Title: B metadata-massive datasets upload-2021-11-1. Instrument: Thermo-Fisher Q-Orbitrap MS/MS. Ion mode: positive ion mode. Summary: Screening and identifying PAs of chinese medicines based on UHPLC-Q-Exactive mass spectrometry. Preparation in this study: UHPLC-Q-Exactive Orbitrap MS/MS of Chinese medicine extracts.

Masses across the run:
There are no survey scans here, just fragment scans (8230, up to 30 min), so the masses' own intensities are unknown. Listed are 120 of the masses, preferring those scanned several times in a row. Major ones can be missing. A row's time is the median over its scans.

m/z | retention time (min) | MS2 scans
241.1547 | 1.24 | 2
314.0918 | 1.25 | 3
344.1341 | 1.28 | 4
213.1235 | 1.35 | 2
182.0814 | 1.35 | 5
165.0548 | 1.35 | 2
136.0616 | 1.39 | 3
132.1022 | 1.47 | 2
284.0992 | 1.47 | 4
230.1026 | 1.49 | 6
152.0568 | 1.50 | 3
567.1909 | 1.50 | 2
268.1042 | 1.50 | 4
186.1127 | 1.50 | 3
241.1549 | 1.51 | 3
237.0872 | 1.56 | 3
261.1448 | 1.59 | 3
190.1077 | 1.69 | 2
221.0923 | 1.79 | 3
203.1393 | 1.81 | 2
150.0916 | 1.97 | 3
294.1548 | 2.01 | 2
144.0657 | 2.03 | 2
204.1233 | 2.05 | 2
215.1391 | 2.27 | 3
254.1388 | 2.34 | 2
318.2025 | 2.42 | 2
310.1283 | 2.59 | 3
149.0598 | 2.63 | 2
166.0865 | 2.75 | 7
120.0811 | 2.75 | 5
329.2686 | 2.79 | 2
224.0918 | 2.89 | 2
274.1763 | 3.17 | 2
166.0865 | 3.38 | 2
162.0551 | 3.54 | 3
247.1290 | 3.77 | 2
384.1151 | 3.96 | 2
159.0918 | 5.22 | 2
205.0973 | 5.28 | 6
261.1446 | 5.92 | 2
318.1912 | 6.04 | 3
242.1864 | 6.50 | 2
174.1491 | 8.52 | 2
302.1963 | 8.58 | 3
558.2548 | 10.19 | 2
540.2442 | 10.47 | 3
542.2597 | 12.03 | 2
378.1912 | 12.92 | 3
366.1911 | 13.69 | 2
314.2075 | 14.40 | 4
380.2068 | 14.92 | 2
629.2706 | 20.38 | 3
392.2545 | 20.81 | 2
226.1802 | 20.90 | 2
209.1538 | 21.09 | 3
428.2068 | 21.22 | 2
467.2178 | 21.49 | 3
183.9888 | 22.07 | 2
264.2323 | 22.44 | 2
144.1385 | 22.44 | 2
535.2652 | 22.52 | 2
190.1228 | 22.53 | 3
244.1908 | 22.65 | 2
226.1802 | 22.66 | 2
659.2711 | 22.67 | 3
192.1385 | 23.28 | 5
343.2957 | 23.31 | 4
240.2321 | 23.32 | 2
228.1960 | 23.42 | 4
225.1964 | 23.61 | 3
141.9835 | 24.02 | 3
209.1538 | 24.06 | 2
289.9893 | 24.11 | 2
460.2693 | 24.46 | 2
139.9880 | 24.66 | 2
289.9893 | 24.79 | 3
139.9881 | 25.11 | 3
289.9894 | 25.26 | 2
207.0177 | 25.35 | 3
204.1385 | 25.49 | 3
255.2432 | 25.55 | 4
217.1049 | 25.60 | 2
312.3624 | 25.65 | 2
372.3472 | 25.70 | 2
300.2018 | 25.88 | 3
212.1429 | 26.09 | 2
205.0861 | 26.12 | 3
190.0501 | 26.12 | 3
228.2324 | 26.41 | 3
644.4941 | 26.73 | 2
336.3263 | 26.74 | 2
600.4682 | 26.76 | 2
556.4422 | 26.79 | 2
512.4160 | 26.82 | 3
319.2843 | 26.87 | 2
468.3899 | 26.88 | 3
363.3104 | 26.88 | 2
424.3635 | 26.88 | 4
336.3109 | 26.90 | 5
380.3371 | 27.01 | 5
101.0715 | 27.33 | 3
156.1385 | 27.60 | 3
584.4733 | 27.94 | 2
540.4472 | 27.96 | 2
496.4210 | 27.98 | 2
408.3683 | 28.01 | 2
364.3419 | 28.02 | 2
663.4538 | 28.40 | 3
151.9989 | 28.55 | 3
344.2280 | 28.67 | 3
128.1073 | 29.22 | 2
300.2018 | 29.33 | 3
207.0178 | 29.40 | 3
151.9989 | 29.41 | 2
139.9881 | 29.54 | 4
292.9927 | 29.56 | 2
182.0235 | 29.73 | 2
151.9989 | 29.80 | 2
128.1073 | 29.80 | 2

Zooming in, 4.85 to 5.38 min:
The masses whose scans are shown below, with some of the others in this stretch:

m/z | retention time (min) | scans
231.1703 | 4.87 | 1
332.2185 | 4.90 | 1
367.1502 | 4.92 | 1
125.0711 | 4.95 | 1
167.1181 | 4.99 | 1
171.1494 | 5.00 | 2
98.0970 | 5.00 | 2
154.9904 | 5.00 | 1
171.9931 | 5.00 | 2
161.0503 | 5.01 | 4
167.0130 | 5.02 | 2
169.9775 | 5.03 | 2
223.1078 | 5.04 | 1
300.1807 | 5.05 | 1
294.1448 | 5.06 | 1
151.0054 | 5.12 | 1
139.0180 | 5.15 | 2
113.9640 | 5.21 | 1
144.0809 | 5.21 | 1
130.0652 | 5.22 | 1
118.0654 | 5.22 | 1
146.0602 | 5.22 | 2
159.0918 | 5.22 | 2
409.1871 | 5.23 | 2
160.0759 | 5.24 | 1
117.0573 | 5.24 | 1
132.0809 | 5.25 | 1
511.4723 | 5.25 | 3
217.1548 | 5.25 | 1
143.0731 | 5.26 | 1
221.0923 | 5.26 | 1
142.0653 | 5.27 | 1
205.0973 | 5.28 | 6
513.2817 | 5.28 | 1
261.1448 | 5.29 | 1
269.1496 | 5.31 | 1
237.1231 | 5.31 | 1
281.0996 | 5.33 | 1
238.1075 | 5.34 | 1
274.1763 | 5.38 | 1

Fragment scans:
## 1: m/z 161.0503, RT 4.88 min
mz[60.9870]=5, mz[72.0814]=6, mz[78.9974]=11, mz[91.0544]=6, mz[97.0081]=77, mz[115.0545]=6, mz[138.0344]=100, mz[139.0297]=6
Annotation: Unknown.

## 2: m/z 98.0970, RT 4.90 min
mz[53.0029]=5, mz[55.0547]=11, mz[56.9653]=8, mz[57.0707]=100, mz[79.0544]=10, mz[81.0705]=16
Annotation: The ion is C6H12N+. (p = 0.91).
Assigned peaks: 81.0705 = C6H9+ (loss of NH3); 57.0707 = C4H9+ (loss of C2H3N); 55.0547 = C4H7+ (loss of C2H5N)

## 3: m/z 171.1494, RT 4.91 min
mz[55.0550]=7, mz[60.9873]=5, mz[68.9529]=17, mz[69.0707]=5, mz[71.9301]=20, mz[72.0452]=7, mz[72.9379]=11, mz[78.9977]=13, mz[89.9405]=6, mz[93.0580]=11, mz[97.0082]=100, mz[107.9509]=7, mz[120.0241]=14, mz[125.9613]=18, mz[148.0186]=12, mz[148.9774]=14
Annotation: Ion formula probably C9H19N2O+. This spectrum alone may not be enough to confirm it. Much of the strong signal is not assigned to this ion.

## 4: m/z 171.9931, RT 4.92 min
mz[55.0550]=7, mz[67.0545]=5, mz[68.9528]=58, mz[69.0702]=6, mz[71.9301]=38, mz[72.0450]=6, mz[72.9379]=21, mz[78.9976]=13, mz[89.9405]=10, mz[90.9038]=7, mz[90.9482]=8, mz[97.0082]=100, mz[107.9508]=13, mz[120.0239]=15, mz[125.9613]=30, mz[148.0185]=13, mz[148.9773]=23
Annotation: Unknown.

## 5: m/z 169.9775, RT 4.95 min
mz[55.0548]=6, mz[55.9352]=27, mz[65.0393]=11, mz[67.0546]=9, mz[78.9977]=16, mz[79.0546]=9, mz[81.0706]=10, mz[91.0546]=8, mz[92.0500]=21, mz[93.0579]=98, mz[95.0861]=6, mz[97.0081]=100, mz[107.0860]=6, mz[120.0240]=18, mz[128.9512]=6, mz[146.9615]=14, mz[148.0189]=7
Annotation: No confident match or formula.

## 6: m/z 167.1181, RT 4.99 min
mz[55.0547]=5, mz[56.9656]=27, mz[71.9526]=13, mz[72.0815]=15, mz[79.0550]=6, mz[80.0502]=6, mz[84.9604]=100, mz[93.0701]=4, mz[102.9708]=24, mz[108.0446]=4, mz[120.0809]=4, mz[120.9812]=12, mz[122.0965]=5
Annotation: Ion formula probably C9H15N2O+. Much of the strong signal is not assigned to this ion.

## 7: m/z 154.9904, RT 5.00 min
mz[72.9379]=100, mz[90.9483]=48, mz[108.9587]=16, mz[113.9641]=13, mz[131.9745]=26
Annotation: Reads as inorganic or metal-containing ion. (p = 0.80)

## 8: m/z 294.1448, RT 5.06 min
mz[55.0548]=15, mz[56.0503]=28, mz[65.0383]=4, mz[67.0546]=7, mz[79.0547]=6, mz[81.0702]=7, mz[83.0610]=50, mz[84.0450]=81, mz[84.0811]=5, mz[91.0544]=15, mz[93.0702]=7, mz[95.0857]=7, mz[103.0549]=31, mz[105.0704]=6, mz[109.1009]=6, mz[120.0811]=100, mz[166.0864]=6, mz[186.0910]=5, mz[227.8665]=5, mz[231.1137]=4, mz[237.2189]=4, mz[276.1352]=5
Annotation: [M+H]+ of C14H19N3O4; probably Gln-Phe, NC(=O)CCC(N)C(=O)NC(Cc1ccccc1)C(=O)O or a near isomer. (p = 0.72).
Assigned peaks: 276.1352 = C14H18N3O3+ (loss of H2O); 231.1137 = C13H15N2O2+ (loss of CH5NO2); 186.0910 = C12H12NO+; 166.0864 = C9H12NO2+; 120.0811 = C8H10N+; 109.1009 = C8H13+; 105.0704 = C8H9+; 103.0549 = C8H7+; 95.0857 = C7H11+; 93.0702 = C7H9+; 91.0544 = C7H7+; 84.0811 = C5H10N+; 84.0450 = C4H6NO+; 83.0610 = C4H7N2+; 81.0702 = C6H9+; 79.0547 = C6H7+; 67.0546 = C5H7+; 65.0383 = C5H5+; 56.0503 = C3H6N+; 55.0548 = C4H7+

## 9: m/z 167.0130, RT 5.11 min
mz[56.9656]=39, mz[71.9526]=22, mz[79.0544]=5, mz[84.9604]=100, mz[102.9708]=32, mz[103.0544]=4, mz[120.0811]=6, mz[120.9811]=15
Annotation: Likely calcium adduct ion: CaC5H7N2O2+. (p = 0.75)

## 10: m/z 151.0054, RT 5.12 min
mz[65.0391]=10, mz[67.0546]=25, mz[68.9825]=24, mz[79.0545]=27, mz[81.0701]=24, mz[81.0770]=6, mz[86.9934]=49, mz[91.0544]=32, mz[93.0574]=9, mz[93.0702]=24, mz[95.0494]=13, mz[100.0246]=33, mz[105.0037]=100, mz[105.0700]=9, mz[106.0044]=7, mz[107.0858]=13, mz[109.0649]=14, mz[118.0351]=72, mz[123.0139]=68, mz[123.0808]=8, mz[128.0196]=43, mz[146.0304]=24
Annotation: Unassigned.

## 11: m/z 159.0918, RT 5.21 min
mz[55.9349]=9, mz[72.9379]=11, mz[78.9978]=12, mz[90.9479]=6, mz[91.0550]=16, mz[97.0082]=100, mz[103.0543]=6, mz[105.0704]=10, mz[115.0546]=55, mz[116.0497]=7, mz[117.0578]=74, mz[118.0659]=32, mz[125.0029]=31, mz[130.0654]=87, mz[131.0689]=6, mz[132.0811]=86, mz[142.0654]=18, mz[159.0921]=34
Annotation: The ion is C10H11N2+. (p = 0.99).
Assigned peaks: 159.0921 = C10H11N2+ (precursor); 142.0654 = C10H8N+ (loss of NH3); 132.0811 = C9H10N+ (loss of HCN); 130.0654 = C9H8N+ (loss of CH3N); 118.0659 = C8H8N+ (loss of C2H3N); 117.0578 = C8H7N+•; 116.0497 = C8H6N+ (loss of C2H5N); 115.0546 = C9H7+ (loss of CH4N2); 105.0704 = C8H9+ (loss of C2H2N2); 103.0543 = C8H7+ (loss of C2H4N2); 91.0550 = C7H7+ (loss of C3H4N2)

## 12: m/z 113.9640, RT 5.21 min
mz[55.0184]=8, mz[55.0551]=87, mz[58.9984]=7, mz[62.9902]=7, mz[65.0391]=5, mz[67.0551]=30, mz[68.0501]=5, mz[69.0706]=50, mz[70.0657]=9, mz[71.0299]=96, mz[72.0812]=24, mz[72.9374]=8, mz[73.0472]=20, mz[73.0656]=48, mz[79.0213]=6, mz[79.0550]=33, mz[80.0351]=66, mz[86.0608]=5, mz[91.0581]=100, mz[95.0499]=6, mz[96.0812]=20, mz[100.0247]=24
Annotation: No annotation.

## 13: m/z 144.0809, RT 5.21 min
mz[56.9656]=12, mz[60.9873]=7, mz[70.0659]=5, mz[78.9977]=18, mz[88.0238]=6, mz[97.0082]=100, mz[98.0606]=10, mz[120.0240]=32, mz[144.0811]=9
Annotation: The ion is C10H10N+. May be an in-source fragment. Much of the strong signal is not assigned to this ion.

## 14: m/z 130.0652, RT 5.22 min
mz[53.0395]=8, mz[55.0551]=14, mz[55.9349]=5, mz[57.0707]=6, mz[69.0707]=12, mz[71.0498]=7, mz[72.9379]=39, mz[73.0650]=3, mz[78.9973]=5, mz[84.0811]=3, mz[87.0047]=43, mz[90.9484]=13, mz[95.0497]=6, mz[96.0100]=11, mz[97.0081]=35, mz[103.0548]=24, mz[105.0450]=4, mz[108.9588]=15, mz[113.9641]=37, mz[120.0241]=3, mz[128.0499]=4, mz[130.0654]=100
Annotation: The ion is C9H8N+. May be an in-source fragment. Much of the strong signal is not assigned to this ion.

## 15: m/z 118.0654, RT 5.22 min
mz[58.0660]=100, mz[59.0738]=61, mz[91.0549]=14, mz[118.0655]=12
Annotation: The ion is C8H8N+.

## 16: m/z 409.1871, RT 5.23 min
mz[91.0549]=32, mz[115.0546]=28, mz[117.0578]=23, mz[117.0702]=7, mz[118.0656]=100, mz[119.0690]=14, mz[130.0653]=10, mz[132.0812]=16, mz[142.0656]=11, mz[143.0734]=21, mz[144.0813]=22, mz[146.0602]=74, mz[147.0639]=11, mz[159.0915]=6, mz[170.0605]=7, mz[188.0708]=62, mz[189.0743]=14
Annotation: The ion is C22H25N4O4+. (p = 0.94).
Assigned peaks: 188.0708 = C11H10NO2+; 170.0605 = C11H8NO+; 159.0915 = C10H11N2+; 146.0602 = C9H8NO+; 144.0813 = C10H10N+; 143.0734 = C10H9N+•; 142.0656 = C10H8N+; 132.0812 = C9H10N+; 130.0653 = C9H8N+; 118.0656 = C8H8N+; 117.0702 = C9H9+; 117.0578 = C8H7N+•; 115.0546 = C9H7+; 91.0549 = C7H7+

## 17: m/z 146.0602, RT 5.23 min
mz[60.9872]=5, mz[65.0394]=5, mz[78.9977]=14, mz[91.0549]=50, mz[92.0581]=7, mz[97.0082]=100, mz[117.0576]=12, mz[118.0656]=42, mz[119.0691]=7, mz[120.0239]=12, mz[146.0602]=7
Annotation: The ion is C9H8NO+. A better scan would help confirm this.

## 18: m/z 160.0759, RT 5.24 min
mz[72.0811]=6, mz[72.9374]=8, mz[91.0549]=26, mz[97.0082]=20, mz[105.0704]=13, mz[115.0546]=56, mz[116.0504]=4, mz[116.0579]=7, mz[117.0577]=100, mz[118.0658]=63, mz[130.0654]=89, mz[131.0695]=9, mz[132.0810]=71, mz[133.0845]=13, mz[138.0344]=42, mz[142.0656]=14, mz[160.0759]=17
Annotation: Tentatively Indole-3-acetaldehyde, O=CCc1c[nH]c2ccccc12 or a related isomer (C10H9NO, [M+H]+). (p = 0.69). Likely class: Indoles and derivatives.
Candidates for C10H9NO [M+H]+, with the chance of each: Indole-3-acetaldehyde, O=CCc1c[nH]c2ccccc12, p=0.36; other, p=0.64
Assigned peaks: 160.0759 = C10H10NO+ (precursor); 142.0656 = C10H8N+ (loss of H2O); 132.0810 = C9H10N+ (loss of CO); 130.0654 = C9H8N+ (loss of CH2O); 118.0658 = C8H8N+ (loss of C2H2O); 117.0577 = C8H7N+•; 116.0504 = C8H6N+ (loss of C2H4O); 115.0546 = C9H7+ (loss of CH3NO); 105.0704 = C8H9+ (loss of C2HNO); 91.0549 = C7H7+ (loss of C3H3NO)

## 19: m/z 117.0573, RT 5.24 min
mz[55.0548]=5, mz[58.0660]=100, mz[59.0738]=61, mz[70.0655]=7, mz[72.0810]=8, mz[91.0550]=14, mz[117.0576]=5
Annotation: Not annotated.

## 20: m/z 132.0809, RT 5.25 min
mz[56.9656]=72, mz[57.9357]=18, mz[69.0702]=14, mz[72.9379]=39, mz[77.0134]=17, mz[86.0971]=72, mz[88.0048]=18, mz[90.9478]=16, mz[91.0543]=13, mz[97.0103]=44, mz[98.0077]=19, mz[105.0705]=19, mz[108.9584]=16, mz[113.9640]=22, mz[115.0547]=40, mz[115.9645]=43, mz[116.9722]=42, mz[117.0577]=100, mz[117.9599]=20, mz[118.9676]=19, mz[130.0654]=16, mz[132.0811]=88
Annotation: The ion is C9H10N+. Much of the strong signal is not assigned to this ion.

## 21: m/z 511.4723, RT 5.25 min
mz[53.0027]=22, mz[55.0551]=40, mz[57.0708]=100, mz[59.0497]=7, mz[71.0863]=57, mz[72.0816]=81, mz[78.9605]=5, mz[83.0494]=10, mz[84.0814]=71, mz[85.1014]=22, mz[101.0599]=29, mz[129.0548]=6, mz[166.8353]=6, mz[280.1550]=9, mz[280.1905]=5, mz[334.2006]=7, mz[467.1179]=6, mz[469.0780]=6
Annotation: By mass alone: 129.0548 C6H9O3+, 101.0599 C5H9O2+, 85.1014 C6H13+, 84.0814 C5H10N+, 83.0494 C5H7O+, 59.0497 C3H7O+. Often a marker: 84.0814 (lysine or pipecolate immonium); isomers are possible.

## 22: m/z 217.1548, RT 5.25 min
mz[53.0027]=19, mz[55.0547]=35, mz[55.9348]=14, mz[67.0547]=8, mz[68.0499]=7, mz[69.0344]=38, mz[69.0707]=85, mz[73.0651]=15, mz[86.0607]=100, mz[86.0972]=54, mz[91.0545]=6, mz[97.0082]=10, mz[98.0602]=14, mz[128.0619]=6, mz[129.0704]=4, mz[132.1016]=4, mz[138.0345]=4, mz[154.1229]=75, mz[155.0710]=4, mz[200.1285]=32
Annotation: Ion C10H21N2O3+, likely [M+H]+ of C10H20N2O3; structure open. (p = 0.84). Likely class: Carboxylic acids and derivatives.
Assigned peaks: 200.1285 = C10H18NO3+ (loss of NH3); 154.1229 = C9H16NO+ (loss of CH5NO2); 132.1016 = C6H14NO2+ (loss of C4H7NO); 98.0602 = C5H8NO+; 91.0545 = C7H7+; 86.0972 = C5H12N+; 86.0607 = C4H8NO+; 73.0651 = C4H9O+; 69.0707 = C5H9+; 69.0344 = C4H5O+; 68.0499 = C4H6N+; 67.0547 = C5H7+; 55.0547 = C4H7+; 53.0027 = C3HO+

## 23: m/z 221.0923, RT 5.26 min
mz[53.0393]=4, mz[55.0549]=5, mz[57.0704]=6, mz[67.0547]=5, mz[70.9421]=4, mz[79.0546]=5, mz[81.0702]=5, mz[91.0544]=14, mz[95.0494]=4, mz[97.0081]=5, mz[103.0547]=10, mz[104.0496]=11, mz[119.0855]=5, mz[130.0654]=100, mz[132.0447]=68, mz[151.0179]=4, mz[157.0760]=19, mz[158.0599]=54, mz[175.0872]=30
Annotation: Ion C11H13N2O3+, likely [M+H]+ of C11H12N2O3; structure open. (p = 0.95).
Candidates for C11H12N2O3 [M+H]+, with the chance of each: Oxindolylalanine, NC(CC1C(=O)Nc2ccccc21)C(=O)O, p=0.47; O=C(O)C1CC2c3ccccc3NOC2N1, p=0.07; O=C(O)C1CC2(O)c3ccccc3NC2N1, p=0.04; O=C(O)C1NC2Nc3ccccc3C2C1O, p=0.04; other, p=0.38
Assigned peaks: 175.0872 = C10H11N2O+ (loss of CH2O2); 158.0599 = C10H8NO+ (loss of CH5NO2); 157.0760 = C10H9N2+ (loss of CH2O2 + H2O); 132.0447 = C8H6NO+ (loss of C3H7NO2); 130.0654 = C9H8N+ (loss of C2H5NO3); 119.0855 = C9H11+; 104.0496 = C7H6N+; 103.0547 = C8H7+; 95.0494 = C6H7O+; 91.0544 = C7H7+; 81.0702 = C6H9+; 79.0546 = C6H7+; 67.0547 = C5H7+; 57.0704 = C4H9+; 55.0549 = C4H7+; 53.0393 = C4H5+

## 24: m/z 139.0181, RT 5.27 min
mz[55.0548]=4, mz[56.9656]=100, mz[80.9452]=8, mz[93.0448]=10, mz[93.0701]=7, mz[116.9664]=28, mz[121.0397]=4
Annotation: By mass alone: 93.0448 C5H5N2+.

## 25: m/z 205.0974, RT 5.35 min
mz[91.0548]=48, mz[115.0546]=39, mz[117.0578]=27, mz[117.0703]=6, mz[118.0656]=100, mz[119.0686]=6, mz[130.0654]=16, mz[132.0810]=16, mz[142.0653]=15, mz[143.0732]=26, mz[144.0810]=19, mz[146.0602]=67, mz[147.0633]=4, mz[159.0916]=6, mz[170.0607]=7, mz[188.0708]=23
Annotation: Level 2: Tryptophan | C11H12N2O2 | [M+H]+ | NC(Cc1c[nH]c2ccccc12)C(=O)O.
Assigned peaks: 188.0708 = C11H10NO2+ (loss of NH3); 170.0607 = C11H8NO+ (loss of H2O + NH3); 159.0916 = C10H11N2+ tryptophan immonium; 146.0602 = C9H8NO+ (loss of C2H5NO); 144.0810 = C10H10N+ (loss of CH3NO2); 143.0732 = C10H9N+•; 142.0653 = C10H8N+ (loss of CH5NO2); 132.0810 = C9H10N+ (*Cc1c[nH]c2ccccc12); 130.0654 = C9H8N+ indolylmethyl (quinolinium); 118.0656 = C8H8N+ (*c1c[nH]c2ccccc12); 117.0703 = C9H9+ (loss of C2H4N2O2); 117.0578 = C8H7N+•; 115.0546 = C9H7+ (loss of C2H6N2O2); 91.0548 = C7H7+

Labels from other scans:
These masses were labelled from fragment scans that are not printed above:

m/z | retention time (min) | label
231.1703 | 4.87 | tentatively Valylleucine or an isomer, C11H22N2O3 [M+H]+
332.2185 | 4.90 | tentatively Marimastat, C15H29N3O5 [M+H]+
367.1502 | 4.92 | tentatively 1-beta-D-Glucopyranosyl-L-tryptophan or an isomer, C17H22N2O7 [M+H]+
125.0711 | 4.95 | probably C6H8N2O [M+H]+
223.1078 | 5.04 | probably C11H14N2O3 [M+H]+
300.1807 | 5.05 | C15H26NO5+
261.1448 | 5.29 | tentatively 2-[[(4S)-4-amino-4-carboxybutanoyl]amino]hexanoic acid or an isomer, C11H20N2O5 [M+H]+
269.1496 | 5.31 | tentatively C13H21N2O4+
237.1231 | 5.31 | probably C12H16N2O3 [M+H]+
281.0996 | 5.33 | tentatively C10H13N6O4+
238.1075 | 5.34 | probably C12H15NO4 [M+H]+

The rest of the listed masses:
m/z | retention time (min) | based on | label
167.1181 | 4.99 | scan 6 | tentatively C9H15N2O+ (the spectrum may be mixed)
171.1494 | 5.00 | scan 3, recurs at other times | tentatively C9H19N2O+ (the spectrum may be mixed) (perhaps background, or a peak's tail)
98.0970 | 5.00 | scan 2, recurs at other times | C6H12N+ (perhaps background, or a peak's tail)
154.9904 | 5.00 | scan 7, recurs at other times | probably an inorganic or metal-containing ion (perhaps background, or a peak's tail)
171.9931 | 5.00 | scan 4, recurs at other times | unknown (perhaps background, or a peak's tail)
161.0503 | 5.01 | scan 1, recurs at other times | unknown (perhaps background, or a peak's tail)
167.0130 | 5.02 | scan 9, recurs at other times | probably a calcium adduct ion (perhaps background, or a peak's tail)
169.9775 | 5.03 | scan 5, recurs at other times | unknown (perhaps background, or a peak's tail)
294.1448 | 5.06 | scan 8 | likely Gln-Phe or an isomer, C14H19N3O4 [M+H]+
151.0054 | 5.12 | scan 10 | unknown
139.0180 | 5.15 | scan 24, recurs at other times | unknown (perhaps background, or a peak's tail)
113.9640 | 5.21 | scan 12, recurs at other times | unknown (perhaps background, or a peak's tail)
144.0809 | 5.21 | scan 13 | probably C10H10N+ (the spectrum may be mixed)
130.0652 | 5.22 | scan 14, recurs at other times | probably C9H8N+ (the spectrum may be mixed) (perhaps background, or a peak's tail)
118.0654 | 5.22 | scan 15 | probably C8H8N+
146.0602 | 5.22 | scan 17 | probably C9H8NO+
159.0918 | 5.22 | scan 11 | C10H11N2+
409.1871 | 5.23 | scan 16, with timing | probably [2M+H]+ of the molecule that gives 205.0973 (putatively Tryptophan)
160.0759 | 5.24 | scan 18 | tentatively Indole-3-acetaldehyde or an isomer, C10H9NO [M+H]+
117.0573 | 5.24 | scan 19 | unknown
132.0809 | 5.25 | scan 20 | probably C9H10N+ (the spectrum may be mixed)
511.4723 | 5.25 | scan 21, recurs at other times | unknown (perhaps background, or a peak's tail)
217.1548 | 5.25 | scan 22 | probably C10H20N2O3 [M+H]+
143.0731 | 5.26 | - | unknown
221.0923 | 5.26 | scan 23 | probably C11H12N2O3 [M+H]+
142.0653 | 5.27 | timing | probably [M+H-H2O]+ of the molecule that gives 160.0759 (tentatively Indole-3-acetaldehyde or an isomer)
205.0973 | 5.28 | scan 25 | putatively Tryptophan, C11H12N2O2 [M+H]+
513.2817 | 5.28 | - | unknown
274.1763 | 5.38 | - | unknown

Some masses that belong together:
- At 5.24 min, 2 masses probably come from one molecule, tentatively Indole-3-acetaldehyde or an isomer (C10H9NO): 160.0759 [M+H]+ and 142.0653 [M+H-H2O]+.
- At 5.28 min, 2 masses probably come from one molecule, putatively Tryptophan (C11H12N2O2): 205.0973 [M+H]+ and 409.1871 [2M+H]+.